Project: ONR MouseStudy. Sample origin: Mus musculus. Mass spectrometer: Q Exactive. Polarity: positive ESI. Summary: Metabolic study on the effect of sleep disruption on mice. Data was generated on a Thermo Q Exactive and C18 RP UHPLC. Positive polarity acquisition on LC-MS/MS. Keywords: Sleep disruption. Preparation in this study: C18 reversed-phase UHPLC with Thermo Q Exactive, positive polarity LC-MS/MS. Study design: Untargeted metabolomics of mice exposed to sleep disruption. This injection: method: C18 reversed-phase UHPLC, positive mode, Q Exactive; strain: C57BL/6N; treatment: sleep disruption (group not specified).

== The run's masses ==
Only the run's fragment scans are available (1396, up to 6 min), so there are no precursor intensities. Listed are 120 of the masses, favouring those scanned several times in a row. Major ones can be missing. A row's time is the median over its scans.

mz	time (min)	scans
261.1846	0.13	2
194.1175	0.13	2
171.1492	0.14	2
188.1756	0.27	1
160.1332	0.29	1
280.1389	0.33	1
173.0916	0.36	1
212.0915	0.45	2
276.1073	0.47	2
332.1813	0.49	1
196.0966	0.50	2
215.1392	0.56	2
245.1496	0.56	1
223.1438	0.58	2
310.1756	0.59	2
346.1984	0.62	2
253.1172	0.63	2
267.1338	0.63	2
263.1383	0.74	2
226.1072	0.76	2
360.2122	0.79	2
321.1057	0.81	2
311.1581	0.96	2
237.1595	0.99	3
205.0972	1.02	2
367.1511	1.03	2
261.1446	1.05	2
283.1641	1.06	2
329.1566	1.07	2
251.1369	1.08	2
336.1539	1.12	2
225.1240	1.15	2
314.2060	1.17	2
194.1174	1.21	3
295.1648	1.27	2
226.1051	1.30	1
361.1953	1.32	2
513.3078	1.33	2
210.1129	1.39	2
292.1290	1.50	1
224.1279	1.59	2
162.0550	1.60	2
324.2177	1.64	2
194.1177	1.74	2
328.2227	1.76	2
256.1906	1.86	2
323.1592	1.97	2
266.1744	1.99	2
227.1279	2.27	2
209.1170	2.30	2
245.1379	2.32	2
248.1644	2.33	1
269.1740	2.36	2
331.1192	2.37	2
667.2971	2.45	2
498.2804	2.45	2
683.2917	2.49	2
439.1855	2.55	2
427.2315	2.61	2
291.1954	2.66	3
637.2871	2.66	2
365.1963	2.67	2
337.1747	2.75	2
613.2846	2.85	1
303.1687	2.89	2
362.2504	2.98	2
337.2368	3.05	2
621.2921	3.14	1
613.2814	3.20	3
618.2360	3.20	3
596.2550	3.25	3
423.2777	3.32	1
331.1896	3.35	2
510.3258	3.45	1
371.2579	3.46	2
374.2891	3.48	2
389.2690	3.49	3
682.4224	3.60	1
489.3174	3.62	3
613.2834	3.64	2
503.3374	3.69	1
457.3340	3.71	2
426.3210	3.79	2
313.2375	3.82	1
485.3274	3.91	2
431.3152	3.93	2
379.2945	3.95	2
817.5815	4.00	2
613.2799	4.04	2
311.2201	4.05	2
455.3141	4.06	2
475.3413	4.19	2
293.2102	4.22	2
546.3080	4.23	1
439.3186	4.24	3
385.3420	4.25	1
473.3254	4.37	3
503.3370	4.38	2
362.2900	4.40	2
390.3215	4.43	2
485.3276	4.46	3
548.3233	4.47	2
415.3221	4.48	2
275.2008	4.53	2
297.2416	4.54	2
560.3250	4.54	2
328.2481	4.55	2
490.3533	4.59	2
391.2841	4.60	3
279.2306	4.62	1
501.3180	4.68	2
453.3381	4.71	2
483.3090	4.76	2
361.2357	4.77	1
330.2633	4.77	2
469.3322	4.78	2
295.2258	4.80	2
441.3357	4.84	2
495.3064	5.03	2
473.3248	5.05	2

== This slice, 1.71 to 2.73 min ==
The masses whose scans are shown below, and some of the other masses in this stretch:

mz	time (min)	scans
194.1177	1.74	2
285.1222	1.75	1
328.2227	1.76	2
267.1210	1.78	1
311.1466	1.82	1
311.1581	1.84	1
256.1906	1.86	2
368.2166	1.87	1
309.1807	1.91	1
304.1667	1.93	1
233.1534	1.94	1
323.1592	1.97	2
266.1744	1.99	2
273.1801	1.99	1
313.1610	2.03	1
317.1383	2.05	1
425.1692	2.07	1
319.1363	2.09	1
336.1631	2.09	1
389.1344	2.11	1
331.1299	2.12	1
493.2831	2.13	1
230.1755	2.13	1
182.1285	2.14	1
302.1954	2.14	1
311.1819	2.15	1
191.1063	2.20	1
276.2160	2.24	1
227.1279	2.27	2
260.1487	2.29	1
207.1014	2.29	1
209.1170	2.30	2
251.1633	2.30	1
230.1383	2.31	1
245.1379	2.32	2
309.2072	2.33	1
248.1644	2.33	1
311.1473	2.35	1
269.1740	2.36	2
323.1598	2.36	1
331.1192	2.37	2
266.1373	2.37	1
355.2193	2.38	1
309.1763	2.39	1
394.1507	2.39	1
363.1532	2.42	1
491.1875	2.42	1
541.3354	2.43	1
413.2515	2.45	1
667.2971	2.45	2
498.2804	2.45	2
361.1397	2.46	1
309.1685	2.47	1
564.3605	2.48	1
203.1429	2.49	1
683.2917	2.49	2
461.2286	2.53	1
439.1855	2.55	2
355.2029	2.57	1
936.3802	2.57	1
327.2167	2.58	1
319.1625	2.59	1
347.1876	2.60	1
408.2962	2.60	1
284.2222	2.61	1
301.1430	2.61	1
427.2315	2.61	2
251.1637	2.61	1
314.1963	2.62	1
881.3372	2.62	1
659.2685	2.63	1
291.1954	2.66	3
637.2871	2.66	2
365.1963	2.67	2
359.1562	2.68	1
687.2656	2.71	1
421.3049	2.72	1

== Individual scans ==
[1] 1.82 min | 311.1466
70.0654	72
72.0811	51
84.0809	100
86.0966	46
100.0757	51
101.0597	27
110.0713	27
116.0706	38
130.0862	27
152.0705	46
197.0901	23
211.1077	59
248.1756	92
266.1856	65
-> By mass alone: 116.0706 C5H10NO2+, 86.0966 C5H12N+, 84.0809 C5H10N+, 72.0811 C4H10N+, 70.0654 C4H8N+. Often a marker: 86.0966 (leucine or isoleucine immonium), 84.0809 (lysine or pipecolate immonium), 70.0654 (proline immonium); isomers are possible.

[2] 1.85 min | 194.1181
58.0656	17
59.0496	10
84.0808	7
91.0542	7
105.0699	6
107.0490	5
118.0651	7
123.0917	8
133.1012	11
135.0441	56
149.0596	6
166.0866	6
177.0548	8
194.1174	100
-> C11H16NO2+; most likely C11H15NO2 as [M+H]+. No structure assigned. Estimated probability 0.70.
Annotated peaks: 58.0656 C3H8N+ | 59.0496 C3H7O+ | 84.0808 C5H10N+ | 91.0542 C7H7+ | 105.0699 C8H9+ (C3H7NO2 lost) | 107.0490 C7H7O+ (C4H9NO lost) | 118.0651 C8H8N+ (C3H8O2 lost) | 135.0441 C8H7O2+ (C3H9N lost) | 149.0596 C9H9O2+ (C2H7N lost) | 166.0866 C9H12NO2+ (C2H4 lost) | 194.1174 C11H16NO2+ precursor

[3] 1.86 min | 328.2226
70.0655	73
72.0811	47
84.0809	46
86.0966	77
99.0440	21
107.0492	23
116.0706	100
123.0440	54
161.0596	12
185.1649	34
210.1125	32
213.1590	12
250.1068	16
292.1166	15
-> C16H30N3O4+; most likely C16H29N3O4 as [M+H]+. No structure assigned. Estimated probability 0.96.
Annotated peaks: 70.0655 C4H8N+ | 72.0811 C4H10N+ | 84.0809 C5H10N+ | 86.0966 C5H12N+ | 99.0440 C5H7O2+ | 107.0492 C7H7O+ | 116.0706 C5H10NO2+ | 123.0440 C7H7O2+ | 161.0596 C10H9O2+ | 185.1649 C10H21N2O+ | 210.1125 C11H16NO3+ | 213.1590 C11H21N2O2+

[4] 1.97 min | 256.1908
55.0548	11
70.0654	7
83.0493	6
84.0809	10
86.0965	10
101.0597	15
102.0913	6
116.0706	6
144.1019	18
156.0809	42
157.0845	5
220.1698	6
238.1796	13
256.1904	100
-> Ion formula probably C14H26NO3+. Estimated probability 0.80.
Annotated peaks: 55.0548 C4H7+ | 70.0654 C4H8N+ | 83.0493 C5H7O+ | 84.0809 C5H10N+ | 86.0965 C5H12N+ | 101.0597 C5H9O2+ | 102.0913 C5H12NO+ | 116.0706 C5H10NO2+ | 144.1019 C7H14NO2+ | 220.1698 C14H22NO+ (2 H2O lost) | 238.1796 C14H24NO2+ (H2O lost) | 256.1904 C14H26NO3+ precursor

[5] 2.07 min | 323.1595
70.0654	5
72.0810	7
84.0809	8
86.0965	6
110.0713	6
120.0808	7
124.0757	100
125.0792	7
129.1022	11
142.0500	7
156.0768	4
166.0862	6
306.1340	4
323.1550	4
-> Ion formula probably C16H23N2O5+. A better scan would help confirm this. Estimated probability 0.67.
Annotated peaks: 70.0654 C4H8N+ | 72.0810 C4H10N+ | 84.0809 C5H10N+ | 86.0965 C5H12N+ | 120.0808 C8H10N+ | 124.0757 C7H10NO+ | 129.1022 C6H13N2O+ | 142.0500 C6H8NO3+ | 166.0862 C9H12NO2+

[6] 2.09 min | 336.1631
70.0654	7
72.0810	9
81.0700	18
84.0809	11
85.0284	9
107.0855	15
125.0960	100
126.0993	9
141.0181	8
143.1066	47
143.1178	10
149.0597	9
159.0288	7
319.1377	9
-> C14H26NO8+; most likely C14H22O8 as [M+NH4]+. No structure assigned. Estimated probability 0.95.
Annotated peaks: 81.0700 C6H9+ | 85.0284 C4H5O2+ | 107.0855 C8H11+ | 125.0960 C8H13O+ | 141.0181 C6H5O4+ | 143.1066 C8H15O2+ | 149.0597 C9H9O2+ | 159.0288 C6H7O5+ | 319.1377 C14H23O8+ (NH3 lost)

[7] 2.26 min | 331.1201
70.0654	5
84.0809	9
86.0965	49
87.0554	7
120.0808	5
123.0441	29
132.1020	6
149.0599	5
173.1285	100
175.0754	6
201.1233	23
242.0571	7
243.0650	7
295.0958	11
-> By mass alone: 120.0808 C8H10N+, 87.0554 C3H7N2O+, 86.0965 C5H12N+, 84.0809 C5H10N+, 70.0654 C4H8N+. Often a marker: 86.0965 (leucine or isoleucine immonium); isomers are possible.

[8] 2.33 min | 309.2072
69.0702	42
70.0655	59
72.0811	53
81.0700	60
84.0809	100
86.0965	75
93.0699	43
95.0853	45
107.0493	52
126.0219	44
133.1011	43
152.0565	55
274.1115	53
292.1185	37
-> By mass alone: 95.0853 C7H11+, 93.0699 C7H9+, 86.0965 C5H12N+, 84.0809 C5H10N+, 81.0700 C6H9+, 72.0811 C4H10N+, 70.0655 C4H8N+, 69.0702 C5H9+. Often a marker: 86.0965 (leucine or isoleucine immonium), 84.0809 (lysine or pipecolate immonium), 70.0655 (proline immonium); isomers are possible. Ranked ion formulas (unconfirmed): C19H25N4+, score 0.11.

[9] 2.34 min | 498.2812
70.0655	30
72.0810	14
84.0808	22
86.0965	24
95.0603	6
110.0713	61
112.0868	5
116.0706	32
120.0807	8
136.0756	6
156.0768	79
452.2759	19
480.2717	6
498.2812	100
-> Neutral losses: CH2O2 to 452.2759. Ranked ion formulas (unconfirmed): C24H40N3O8+, score 0.52. If right, neutral C24H39N3O8, [M+H]+. Assuming C24H40N3O8+: assigned ions: 480.2717 C24H38N3O7+, 452.2759 C23H38N3O6+, 156.0768 C6H10N3O2+, 136.0756 C8H10NO+, 120.0807 C8H10N+, 116.0706 C5H10NO2+, 112.0868 C5H10N3+, 110.0713 C5H8N3+, 95.0603 C5H7N2+, 86.0965 C5H12N+, 84.0808 C5H10N+, 72.0810 C4H10N+, 70.0655 C4H8N+.

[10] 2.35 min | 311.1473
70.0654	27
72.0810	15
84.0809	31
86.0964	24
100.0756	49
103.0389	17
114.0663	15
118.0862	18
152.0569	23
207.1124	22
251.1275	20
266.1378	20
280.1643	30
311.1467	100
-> Neutral losses: C2H4O2 to 251.1275. By mass alone: 118.0862 C5H12NO2+, 103.0389 C4H7O3+, 86.0964 C5H12N+, 84.0809 C5H10N+, 72.0810 C4H10N+, 70.0654 C4H8N+. Often a marker: 86.0964 (leucine or isoleucine immonium), 84.0809 (lysine or pipecolate immonium), 70.0654 (proline immonium); isomers are possible.

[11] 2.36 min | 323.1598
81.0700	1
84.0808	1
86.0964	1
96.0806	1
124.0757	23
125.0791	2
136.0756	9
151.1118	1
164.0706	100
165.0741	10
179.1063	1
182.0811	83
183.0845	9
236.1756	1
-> Ion formula probably C16H23N2O5+. Estimated probability 0.51.
Annotated peaks: 124.0757 C7H10NO+ | 136.0756 C8H10NO+ | 164.0706 C9H10NO2+ | 182.0811 C9H12NO3+

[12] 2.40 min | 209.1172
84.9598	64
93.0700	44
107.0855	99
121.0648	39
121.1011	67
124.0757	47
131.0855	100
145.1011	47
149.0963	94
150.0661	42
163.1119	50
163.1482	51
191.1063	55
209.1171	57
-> Neutral losses: H2O to 191.1063, CH2O2 to 163.1119, C2H4O2 to 149.0963, CH2O2 + H2O to 145.1011. By mass alone: 145.1011 C11H13+, 131.0855 C10H11+, 107.0855 C8H11+, 93.0700 C7H9+.

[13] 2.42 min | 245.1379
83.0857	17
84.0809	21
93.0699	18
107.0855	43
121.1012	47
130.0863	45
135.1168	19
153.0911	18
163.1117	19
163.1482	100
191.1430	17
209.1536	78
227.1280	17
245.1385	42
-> Neutral losses: H2O to 227.1280, C6H10O5 to 83.0857. By mass alone: 135.1168 C10H15+, 107.0855 C8H11+, 93.0699 C7H9+, 84.0809 C5H10N+, 83.0857 C6H11+. Often a marker: 84.0809 (lysine or pipecolate immonium); isomers are possible.

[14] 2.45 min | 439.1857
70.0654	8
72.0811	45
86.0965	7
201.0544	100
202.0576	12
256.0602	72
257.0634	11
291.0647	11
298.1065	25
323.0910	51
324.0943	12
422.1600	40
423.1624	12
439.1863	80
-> C24H27N2O6+; most likely C24H26N2O6 as [M+H]+. No structure assigned. Estimated probability 0.87.
Annotated peaks: 70.0654 C4H8N+ | 72.0811 C4H10N+ | 86.0965 C5H12N+ | 201.0544 C12H9O3+ | 256.0602 C14H10NO4+ | 291.0647 C18H11O4+ | 298.1065 C17H16NO4+ | 323.0910 C19H15O5+ | 422.1600 C24H24NO6+ (NH3 lost) | 439.1863 C24H27N2O6+ precursor

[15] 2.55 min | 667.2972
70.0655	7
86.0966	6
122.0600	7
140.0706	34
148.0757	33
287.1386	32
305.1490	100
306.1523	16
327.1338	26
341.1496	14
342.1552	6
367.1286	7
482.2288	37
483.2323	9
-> C34H43N4O10+; most likely C34H42N4O10 as [M+H]+. No structure assigned. Estimated probability 0.76.
Ranked candidates for C34H42N4O10 [M+H]+: COC(=O)C1C(=O)c2c([nH]c(CC3NC(=O)C(C)=C3CCO)c2C)C1c1[nH]c(CC2NC(=O)C(C(O)CO)=C2C)c(C)c1CCC(=O)O (in silico) 7% | Cc1c(C=O)[nH]c(Cc2[nH]c3c(c2C)C(=O)C(C(=O)O)C3c2[nH]c(CC3NC(=O)C(C(O)CO)C3C)c(C)c2CCC(=O)O)c1CCO (in silico) 3% | other 90%
Annotated peaks: 70.0655 C4H8N+ | 86.0966 C5H12N+ | 122.0600 C7H8NO+ | 140.0706 C7H10NO2+ | 148.0757 C9H10NO+ | 287.1386 C16H19N2O3+ | 305.1490 C16H21N2O4+ | 327.1338 C18H19N2O4+ | 341.1496 C19H21N2O4+ | 367.1286 C20H19N2O5+ | 482.2288 C26H32N3O6+

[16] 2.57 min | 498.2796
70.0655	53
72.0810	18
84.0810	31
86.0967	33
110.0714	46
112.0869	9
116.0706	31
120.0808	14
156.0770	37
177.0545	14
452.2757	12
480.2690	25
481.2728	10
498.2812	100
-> Neutral losses: H2O to 480.2690, CH2O2 to 452.2757. Ranked ion formulas (unconfirmed): C24H40N3O8+, score 0.57; C28H40N3O3S+, score 0.09. If right, neutral C24H39N3O8, [M+H]+. Assuming C24H40N3O8+: assigned product ions: 480.2690 C24H38N3O7+, 452.2757 C23H38N3O6+, 177.0545 C10H9O3+, 156.0770 C6H10N3O2+, 120.0808 C8H10N+, 116.0706 C5H10NO2+, 112.0869 C5H10N3+, 110.0714 C5H8N3+, 86.0967 C5H12N+, 84.0810 C5H10N+, 72.0810 C4H10N+, 70.0655 C4H8N+.

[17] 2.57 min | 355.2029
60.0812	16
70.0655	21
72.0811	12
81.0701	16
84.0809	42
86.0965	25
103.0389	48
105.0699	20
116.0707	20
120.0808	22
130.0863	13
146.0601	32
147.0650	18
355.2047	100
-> C21H27N2O3+; most likely C21H27N2O3 as [M]+. No structure assigned. Estimated probability 0.81. Likely class: Carboxylic acids and derivatives. A better scan would help confirm this.
Ranked candidates for C21H27N2O3 [M]+: C[N+](C)(C)C(Cc1ccccc1)C(=O)NC(Cc1ccccc1)C(=O)O (in silico) 18% | other 82%
Annotated peaks: 60.0812 C3H10N+ | 70.0655 C4H8N+ | 72.0811 C4H10N+ | 81.0701 C6H9+ | 84.0809 C5H10N+ | 86.0965 C5H12N+ | 103.0389 C4H7O3+ | 105.0699 C8H9+ | 116.0707 C5H10NO2+ | 120.0808 C8H10N+ | 130.0863 C6H12NO2+ | 146.0601 C9H8NO+ | 355.2047 C21H27N2O3+ precursor

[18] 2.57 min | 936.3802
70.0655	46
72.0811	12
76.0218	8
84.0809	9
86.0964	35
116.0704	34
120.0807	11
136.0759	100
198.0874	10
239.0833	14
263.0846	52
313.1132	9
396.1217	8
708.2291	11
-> By mass alone: 120.0807 C8H10N+, 116.0704 C5H10NO2+, 86.0964 C5H12N+, 84.0809 C5H10N+, 72.0811 C4H10N+, 70.0655 C4H8N+. Often a marker: 86.0964 (leucine or isoleucine immonium), 70.0655 (proline immonium); isomers are possible.

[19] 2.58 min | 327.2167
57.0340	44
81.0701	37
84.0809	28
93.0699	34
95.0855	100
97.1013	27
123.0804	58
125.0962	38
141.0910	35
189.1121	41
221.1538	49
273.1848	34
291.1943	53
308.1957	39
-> Neutral losses: 2 H2O to 291.1943, 3 H2O to 273.1848. By mass alone: 97.1013 C7H13+, 95.0855 C7H11+, 93.0699 C7H9+, 84.0809 C5H10N+, 81.0701 C6H9+, 57.0340 C3H5O+. Often a marker: 84.0809 (lysine or pipecolate immonium); isomers are possible.

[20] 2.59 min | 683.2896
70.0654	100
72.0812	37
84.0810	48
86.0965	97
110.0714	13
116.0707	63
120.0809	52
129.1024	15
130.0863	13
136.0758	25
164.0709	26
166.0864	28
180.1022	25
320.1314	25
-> By mass alone: 120.0809 C8H10N+, 116.0707 C5H10NO2+, 86.0965 C5H12N+, 84.0810 C5H10N+, 72.0812 C4H10N+, 70.0654 C4H8N+. Often a marker: 120.0809 (phenylalanine immonium), 86.0965 (leucine or isoleucine immonium), 84.0810 (lysine or pipecolate immonium); isomers are possible.

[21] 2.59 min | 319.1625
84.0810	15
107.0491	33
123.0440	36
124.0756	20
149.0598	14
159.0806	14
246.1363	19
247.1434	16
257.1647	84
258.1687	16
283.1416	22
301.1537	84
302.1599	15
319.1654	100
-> Ion formula probably C17H23N2O4+. A better scan would help confirm this. Estimated probability 0.73.
Ranked candidates for C17H22N2O4 [M+H]+: CCc1c(Cc2[nH]c(C(=O)O)c(C)c2CC)[nH]c(C(=O)O)c1C 20% | other 80%
Annotated peaks: 84.0810 C5H10N+ | 107.0491 C7H7O+ | 123.0440 C7H7O2+ | 124.0756 C7H10NO+ | 149.0598 C9H9O2+ | 159.0806 C11H11O+ | 246.1363 C14H18N2O2+• | 247.1434 C14H19N2O2+ (C3H4O2 lost) | 257.1647 C16H21N2O+ (CH2O3 lost) | 301.1537 C17H21N2O3+ (H2O lost) | 319.1654 C17H23N2O4+ precursor

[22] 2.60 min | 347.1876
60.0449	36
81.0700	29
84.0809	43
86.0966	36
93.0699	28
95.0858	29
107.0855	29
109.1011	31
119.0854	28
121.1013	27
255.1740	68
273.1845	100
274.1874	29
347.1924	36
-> By mass alone: 119.0854 C9H11+, 109.1011 C8H13+, 107.0855 C8H11+, 95.0858 C7H11+, 93.0699 C7H9+, 86.0966 C5H12N+, 84.0809 C5H10N+, 81.0700 C6H9+, 60.0449 C2H6NO+. Often a marker: 86.0966 (leucine or isoleucine immonium), 84.0809 (lysine or pipecolate immonium); isomers are possible. Ranked ion formulas (unconfirmed): C19H28N2O2P+, score 0.28; C21H23N4O+, score 0.14.

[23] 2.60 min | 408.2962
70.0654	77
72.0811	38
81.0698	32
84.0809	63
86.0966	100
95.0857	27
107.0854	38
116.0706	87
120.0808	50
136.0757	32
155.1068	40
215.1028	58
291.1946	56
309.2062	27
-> By mass alone: 120.0808 C8H10N+, 116.0706 C5H10NO2+, 107.0854 C8H11+, 95.0857 C7H11+, 86.0966 C5H12N+, 84.0809 C5H10N+, 81.0698 C6H9+, 72.0811 C4H10N+, 70.0654 C4H8N+. Often a marker: 120.0808 (phenylalanine immonium), 86.0966 (leucine or isoleucine immonium), 84.0809 (lysine or pipecolate immonium); isomers are possible. Ranked ion formulas (unconfirmed): C20H42NO7+, score 0.25.

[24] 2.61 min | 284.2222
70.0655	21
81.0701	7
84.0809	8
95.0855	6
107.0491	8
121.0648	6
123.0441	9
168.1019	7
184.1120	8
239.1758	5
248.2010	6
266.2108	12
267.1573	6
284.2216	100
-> C16H30NO3+; most likely C16H29NO3 as [M+H]+. No structure assigned. Estimated probability 0.70.
Annotated peaks: 70.0655 C4H8N+ | 81.0701 C6H9+ | 84.0809 C5H10N+ | 95.0855 C7H11+ | 107.0491 C7H7O+ | 121.0648 C8H9O+ | 123.0441 C7H7O2+ | 168.1019 C9H14NO2+ | 248.2010 C16H26NO+ (2 H2O lost) | 266.2108 C16H28NO2+ (H2O lost) | 284.2216 C16H30NO3+ precursor

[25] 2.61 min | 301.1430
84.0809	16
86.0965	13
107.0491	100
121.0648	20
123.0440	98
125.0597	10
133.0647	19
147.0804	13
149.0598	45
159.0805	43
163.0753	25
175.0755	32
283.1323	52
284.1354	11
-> Neutral losses: H2O to 283.1323. By mass alone: 86.0965 C5H12N+, 84.0809 C5H10N+. Often a marker: 84.0809 (lysine or pipecolate immonium); isomers are possible.

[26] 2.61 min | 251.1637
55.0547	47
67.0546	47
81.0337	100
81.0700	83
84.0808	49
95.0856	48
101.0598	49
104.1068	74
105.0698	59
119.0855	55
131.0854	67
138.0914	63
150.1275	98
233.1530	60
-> Neutral losses: H2O to 233.1530. By mass alone: 131.0854 C10H11+, 119.0855 C9H11+, 105.0698 C8H9+, 104.1068 C5H14NO+, 95.0856 C7H11+, 84.0808 C5H10N+, 81.0700 C6H9+, 67.0546 C5H7+, 55.0547 C4H7+. Often a marker: 104.1068 (choline), 84.0808 (lysine or pipecolate immonium); isomers are possible.

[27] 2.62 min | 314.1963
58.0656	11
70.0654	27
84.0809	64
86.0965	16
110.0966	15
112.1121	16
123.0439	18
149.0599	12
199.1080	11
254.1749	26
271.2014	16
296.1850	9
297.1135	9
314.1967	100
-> Neutral losses: H2O to 296.1850, C2H4O2 to 254.1749. Ranked ion formulas (unconfirmed): C16H28NO5+, score 0.87. If right, neutral C16H27NO5, [M+H]+. Assuming C16H28NO5+: fragments: 296.1850 C16H26NO4+, 254.1749 C14H24NO3+, 149.0599 C9H9O2+, 123.0439 C7H7O2+, 112.1121 C7H14N+, 110.0966 C7H12N+, 86.0965 C5H12N+, 84.0809 C5H10N+, 70.0654 C4H8N+, 58.0656 C3H8N+.

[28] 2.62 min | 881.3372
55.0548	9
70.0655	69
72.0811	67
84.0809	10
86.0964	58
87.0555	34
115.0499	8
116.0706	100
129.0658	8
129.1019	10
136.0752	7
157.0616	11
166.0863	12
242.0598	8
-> By mass alone: 116.0706 C5H10NO2+, 115.0499 C4H7N2O2+, 87.0555 C3H7N2O+, 86.0964 C5H12N+, 84.0809 C5H10N+, 72.0811 C4H10N+, 70.0655 C4H8N+, 55.0548 C4H7+. Often a marker: 86.0964 (leucine or isoleucine immonium), 70.0655 (proline immonium); isomers are possible.

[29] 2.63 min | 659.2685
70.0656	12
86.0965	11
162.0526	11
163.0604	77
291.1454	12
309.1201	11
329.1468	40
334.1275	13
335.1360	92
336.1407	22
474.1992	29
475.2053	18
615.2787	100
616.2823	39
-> Ion formula probably C33H40N4NaO9+. Estimated probability 0.74.
Annotated peaks: 70.0656 C4H8N+ | 86.0965 C5H12N+ | 162.0526 C7H9NNaO2+ | 615.2787 C32H40N4NaO7+ (CO2 lost)

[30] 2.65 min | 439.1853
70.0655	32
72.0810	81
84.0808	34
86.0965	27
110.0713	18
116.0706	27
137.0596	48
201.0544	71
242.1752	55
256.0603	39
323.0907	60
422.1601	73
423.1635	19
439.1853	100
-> C24H27N2O6+; most likely C24H26N2O6 as [M+H]+. No structure assigned. Estimated probability 0.78.
Annotated peaks: 70.0655 C4H8N+ | 72.0810 C4H10N+ | 84.0808 C5H10N+ | 86.0965 C5H12N+ | 116.0706 C5H10NO2+ | 137.0596 C8H9O2+ | 201.0544 C12H9O3+ | 256.0603 C14H10NO4+ | 323.0907 C19H15O5+ | 422.1601 C24H24NO6+ (NH3 lost) | 439.1853 C24H27N2O6+ precursor

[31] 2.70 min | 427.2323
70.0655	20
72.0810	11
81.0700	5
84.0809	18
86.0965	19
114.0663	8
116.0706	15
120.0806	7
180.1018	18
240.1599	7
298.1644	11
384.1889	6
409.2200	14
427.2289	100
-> Neutral losses: H2O to 409.2200. By mass alone: 120.0806 C8H10N+, 116.0706 C5H10NO2+, 86.0965 C5H12N+, 84.0809 C5H10N+, 81.0700 C6H9+, 72.0810 C4H10N+, 70.0655 C4H8N+. Often a marker: 120.0806 (phenylalanine immonium), 86.0965 (leucine or isoleucine immonium), 84.0809 (lysine or pipecolate immonium); isomers are possible. Ranked ion formulas (unconfirmed): C23H31N4O4+, score 0.40.

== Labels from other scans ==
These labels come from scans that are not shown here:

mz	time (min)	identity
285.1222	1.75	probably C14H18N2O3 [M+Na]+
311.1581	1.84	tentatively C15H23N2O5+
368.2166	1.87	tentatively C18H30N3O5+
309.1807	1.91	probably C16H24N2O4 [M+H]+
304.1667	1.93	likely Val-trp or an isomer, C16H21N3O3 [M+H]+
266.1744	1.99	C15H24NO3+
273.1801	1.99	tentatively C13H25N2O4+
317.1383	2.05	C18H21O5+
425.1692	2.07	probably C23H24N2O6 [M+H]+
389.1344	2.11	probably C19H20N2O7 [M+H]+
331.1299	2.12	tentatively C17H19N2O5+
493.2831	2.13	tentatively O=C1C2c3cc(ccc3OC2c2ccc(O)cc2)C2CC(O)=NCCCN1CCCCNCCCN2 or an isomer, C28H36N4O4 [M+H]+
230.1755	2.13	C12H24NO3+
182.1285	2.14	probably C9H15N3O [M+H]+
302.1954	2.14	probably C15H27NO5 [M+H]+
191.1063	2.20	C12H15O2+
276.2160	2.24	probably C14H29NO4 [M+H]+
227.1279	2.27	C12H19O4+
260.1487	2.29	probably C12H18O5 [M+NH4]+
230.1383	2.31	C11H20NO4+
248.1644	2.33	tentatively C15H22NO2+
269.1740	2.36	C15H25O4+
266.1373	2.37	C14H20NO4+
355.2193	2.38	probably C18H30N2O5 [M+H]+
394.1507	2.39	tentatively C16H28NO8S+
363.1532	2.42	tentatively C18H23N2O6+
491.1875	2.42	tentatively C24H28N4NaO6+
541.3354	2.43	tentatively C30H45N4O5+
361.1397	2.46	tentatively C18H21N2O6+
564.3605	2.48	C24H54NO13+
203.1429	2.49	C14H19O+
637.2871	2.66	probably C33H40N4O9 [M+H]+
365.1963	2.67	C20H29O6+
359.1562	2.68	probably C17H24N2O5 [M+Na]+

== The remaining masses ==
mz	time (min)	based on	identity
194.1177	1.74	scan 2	probably C11H15NO2 [M+H]+
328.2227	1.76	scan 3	probably C16H29N3O4 [M+H]+
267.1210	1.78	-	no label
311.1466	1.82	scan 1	no label
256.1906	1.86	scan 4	tentatively C14H26NO3+
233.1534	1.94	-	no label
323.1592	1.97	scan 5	tentatively C16H23N2O5+
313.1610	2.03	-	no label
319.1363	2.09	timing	probably [M+H]+ of the molecule that gives 336.1631 (C14H22O8)
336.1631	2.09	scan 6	probably C14H22O8 [M+NH4]+
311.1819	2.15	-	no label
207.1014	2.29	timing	probably [M+H-2H2O]+ of the molecule that gives 260.1487 (C12H18O5)
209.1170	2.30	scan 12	no label
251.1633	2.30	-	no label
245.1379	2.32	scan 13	no label
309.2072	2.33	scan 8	no label
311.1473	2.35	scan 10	no label
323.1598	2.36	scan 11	tentatively C16H23N2O5+
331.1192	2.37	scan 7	no label
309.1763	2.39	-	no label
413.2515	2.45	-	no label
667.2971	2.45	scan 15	probably C34H42N4O10 [M+H]+
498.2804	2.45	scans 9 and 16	no label
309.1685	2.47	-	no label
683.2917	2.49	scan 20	no label
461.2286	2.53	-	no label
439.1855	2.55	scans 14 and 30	probably C24H26N2O6 [M+H]+
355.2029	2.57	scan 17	probably C21H27N2O3 [M]+
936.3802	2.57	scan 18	no label
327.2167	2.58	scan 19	no label
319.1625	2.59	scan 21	tentatively C17H23N2O4+
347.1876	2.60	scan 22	no label
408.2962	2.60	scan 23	no label
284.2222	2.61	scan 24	probably C16H29NO3 [M+H]+
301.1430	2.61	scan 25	no label
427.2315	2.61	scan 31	no label
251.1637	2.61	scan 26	no label
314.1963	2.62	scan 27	no label
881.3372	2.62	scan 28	no label
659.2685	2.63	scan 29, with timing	probably [M+Na]+ of the molecule that gives 637.2871 (C33H40N4O9)
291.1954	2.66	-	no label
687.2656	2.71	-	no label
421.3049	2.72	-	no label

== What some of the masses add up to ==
- At 2.09 min, 2 masses probably come from one molecule, C14H22O8: 336.1631 [M+NH4]+ and 319.1363 [M+H]+.
- At 2.29 min, 2 masses probably come from one molecule, C12H18O5: 260.1487 [M+NH4]+ and 207.1014 [M+H-2H2O]+.
- At 2.66 min, 2 masses probably come from one molecule, C33H40N4O9: 637.2871 [M+H]+ and 659.2685 [M+Na]+.